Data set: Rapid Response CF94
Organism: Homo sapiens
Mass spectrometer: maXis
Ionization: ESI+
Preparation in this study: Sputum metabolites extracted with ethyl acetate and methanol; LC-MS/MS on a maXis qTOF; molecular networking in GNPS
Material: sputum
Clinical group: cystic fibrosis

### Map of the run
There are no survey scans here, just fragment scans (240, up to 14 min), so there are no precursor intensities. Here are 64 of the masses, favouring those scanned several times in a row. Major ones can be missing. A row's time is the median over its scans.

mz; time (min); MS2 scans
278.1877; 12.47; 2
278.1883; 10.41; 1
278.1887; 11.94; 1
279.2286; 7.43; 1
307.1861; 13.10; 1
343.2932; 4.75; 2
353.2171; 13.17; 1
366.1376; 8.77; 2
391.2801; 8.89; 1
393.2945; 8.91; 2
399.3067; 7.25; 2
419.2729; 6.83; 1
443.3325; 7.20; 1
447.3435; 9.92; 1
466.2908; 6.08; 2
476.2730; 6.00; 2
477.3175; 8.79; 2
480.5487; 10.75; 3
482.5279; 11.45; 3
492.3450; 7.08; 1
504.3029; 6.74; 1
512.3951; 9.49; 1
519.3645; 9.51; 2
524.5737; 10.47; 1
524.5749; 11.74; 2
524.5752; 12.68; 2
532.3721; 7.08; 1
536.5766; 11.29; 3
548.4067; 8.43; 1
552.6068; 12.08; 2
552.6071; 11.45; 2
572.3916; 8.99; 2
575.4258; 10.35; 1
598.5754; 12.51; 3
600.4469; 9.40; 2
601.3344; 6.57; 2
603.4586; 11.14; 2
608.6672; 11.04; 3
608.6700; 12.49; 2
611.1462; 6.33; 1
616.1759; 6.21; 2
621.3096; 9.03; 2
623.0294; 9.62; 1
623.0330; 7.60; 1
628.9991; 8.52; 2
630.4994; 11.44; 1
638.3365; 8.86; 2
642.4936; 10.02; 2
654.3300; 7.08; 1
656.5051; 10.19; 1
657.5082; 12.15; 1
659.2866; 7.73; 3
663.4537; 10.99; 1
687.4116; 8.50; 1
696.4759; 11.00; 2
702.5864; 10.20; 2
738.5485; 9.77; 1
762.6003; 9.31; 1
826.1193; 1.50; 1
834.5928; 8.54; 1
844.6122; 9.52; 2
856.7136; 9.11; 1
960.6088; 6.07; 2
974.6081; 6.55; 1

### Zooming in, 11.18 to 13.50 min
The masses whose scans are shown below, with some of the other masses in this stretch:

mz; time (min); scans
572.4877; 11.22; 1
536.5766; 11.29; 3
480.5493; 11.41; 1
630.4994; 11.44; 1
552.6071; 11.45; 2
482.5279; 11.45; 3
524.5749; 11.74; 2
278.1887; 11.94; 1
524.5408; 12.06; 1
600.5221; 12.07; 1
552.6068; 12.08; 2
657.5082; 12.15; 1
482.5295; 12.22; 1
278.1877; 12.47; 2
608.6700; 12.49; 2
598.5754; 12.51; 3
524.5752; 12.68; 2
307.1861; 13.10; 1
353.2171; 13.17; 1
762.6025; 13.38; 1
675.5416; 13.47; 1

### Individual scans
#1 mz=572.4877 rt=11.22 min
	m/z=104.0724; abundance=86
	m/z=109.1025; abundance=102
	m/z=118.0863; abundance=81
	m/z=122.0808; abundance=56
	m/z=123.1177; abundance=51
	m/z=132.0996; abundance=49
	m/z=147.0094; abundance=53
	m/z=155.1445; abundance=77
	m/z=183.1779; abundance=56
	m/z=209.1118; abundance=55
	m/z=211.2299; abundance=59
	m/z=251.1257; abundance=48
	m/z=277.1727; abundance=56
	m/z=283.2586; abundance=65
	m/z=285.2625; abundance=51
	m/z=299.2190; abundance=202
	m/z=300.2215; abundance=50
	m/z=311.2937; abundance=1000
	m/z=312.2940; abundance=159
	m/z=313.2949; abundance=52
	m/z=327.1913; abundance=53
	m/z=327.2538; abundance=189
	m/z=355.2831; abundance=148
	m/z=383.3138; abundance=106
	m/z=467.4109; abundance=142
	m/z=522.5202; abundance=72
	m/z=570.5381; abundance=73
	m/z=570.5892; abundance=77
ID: Tentative composition C33H66NO6+.
Peaks: 467.4109 C29H55O4+ | 383.3138 C23H43O4+ | 355.2831 C21H39O4+ | 327.2538 C19H35O4+ | 311.2937 C20H39O2+ | 123.1177 C9H15+

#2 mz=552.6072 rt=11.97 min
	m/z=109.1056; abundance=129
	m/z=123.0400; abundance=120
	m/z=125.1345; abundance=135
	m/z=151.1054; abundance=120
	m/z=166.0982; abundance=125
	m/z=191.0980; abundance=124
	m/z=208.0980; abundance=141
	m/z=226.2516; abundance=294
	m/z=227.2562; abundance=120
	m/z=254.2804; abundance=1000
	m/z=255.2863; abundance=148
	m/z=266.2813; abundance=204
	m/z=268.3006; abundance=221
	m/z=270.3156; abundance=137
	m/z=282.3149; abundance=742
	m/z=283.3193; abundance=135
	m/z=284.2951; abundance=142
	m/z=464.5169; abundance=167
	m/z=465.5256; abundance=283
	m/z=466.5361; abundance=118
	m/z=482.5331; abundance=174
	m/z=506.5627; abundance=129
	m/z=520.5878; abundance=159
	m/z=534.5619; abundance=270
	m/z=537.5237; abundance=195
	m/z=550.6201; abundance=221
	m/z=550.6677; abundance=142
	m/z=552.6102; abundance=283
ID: Composition C37H78NO+; not identified further. This scan alone may not settle the call. Some main peaks are unassigned, so the spectrum may be mixed.

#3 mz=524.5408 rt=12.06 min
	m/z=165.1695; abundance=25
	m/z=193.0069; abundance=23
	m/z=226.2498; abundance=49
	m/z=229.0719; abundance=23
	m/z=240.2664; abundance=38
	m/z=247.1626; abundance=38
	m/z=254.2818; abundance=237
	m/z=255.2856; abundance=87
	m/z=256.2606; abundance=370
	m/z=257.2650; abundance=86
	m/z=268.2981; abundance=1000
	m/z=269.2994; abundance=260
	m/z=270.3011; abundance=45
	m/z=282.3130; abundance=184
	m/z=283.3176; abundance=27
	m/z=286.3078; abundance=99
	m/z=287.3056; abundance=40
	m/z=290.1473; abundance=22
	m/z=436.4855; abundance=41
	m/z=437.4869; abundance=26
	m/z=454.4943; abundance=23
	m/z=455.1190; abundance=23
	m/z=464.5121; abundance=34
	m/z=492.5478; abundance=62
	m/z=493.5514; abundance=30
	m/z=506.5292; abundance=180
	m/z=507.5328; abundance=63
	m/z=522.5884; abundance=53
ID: Tentative composition C34H70NO2+.

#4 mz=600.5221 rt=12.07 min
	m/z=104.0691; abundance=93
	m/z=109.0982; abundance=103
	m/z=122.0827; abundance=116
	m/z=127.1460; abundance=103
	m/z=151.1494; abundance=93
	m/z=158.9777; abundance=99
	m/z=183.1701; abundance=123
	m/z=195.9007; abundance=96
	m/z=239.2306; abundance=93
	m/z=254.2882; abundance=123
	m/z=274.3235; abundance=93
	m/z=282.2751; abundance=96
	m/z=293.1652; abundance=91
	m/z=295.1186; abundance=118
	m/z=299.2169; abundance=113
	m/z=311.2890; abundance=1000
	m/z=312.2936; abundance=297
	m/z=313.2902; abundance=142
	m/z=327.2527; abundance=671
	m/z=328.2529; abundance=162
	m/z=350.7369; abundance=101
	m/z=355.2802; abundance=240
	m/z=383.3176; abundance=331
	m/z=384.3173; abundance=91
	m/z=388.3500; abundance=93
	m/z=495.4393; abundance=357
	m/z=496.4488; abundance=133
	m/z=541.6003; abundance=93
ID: Tentative composition C35H70NO6+. Some main peaks are unassigned, so the spectrum may be mixed.

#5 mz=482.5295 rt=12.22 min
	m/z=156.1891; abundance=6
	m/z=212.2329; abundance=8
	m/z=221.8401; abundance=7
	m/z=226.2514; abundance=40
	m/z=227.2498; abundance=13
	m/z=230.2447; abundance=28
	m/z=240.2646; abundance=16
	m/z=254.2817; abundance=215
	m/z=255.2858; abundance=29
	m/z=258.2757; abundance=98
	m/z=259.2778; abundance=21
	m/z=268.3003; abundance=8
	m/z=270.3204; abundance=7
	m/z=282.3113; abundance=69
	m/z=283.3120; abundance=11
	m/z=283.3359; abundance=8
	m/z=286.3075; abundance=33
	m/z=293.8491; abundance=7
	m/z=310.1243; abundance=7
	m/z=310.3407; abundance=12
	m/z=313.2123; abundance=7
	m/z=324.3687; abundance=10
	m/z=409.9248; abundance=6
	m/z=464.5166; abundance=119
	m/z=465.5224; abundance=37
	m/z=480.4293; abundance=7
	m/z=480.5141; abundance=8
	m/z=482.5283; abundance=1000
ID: C32H68NO+; most likely C32H67NO as [M+H]+. No structure assigned.

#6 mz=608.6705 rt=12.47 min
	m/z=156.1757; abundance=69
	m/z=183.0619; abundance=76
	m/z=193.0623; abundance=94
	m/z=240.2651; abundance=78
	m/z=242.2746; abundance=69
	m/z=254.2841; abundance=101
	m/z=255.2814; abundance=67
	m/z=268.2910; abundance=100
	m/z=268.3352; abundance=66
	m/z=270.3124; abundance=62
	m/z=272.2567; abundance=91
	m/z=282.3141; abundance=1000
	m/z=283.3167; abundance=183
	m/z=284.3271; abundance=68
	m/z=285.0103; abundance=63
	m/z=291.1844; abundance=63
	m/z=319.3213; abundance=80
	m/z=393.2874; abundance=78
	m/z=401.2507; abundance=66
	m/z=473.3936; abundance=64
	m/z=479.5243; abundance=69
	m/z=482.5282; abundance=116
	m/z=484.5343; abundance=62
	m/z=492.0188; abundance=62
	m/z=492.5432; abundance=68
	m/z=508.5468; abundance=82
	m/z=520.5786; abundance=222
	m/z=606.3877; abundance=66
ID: Tentative composition C41H86NO+.

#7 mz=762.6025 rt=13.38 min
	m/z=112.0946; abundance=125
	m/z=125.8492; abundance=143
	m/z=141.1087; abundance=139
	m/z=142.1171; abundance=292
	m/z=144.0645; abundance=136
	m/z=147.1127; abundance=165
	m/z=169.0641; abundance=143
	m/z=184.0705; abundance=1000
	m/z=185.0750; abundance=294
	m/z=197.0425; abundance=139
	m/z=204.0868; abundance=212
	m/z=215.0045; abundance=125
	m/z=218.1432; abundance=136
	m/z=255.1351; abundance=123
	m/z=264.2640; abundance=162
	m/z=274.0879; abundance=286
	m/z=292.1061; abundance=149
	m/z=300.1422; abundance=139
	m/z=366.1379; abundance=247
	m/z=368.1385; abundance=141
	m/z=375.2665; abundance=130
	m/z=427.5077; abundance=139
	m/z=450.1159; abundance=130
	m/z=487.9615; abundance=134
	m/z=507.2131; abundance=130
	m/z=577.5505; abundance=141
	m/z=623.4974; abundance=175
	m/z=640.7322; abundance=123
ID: Tentative composition C42H85NO8P+.

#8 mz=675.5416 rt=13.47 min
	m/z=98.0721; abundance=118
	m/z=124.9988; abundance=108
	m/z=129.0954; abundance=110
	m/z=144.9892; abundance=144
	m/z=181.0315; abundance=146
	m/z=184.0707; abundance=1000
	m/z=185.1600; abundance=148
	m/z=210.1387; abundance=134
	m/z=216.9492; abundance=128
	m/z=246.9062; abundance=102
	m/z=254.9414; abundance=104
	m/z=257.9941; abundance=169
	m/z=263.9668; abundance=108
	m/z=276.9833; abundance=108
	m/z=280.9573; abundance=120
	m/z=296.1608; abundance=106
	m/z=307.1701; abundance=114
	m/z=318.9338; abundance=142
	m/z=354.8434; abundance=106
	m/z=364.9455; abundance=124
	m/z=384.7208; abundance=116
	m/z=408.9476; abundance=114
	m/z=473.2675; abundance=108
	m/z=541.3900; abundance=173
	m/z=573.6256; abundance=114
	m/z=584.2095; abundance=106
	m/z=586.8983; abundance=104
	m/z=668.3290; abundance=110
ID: Tentative composition C37H76N2O6P+. Some main peaks are unassigned, so the spectrum may be mixed.

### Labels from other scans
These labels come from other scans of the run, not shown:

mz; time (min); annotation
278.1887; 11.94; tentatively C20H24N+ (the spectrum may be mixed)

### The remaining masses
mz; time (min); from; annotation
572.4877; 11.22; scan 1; tentatively C33H66NO6+
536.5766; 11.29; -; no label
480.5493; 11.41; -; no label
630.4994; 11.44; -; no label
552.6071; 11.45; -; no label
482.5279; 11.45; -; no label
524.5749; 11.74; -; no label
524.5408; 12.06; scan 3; tentatively C34H70NO2+
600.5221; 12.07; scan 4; tentatively C35H70NO6+ (the spectrum may be mixed)
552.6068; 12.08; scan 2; probably C37H78NO+ (the spectrum may be mixed)
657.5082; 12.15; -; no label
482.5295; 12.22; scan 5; probably C32H67NO [M+H]+
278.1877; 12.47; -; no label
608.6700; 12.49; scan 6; tentatively C41H86NO+
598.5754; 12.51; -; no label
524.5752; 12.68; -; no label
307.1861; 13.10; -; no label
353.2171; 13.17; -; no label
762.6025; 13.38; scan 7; tentatively C42H85NO8P+
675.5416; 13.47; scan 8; tentatively C37H76N2O6P+ (the spectrum may be mixed)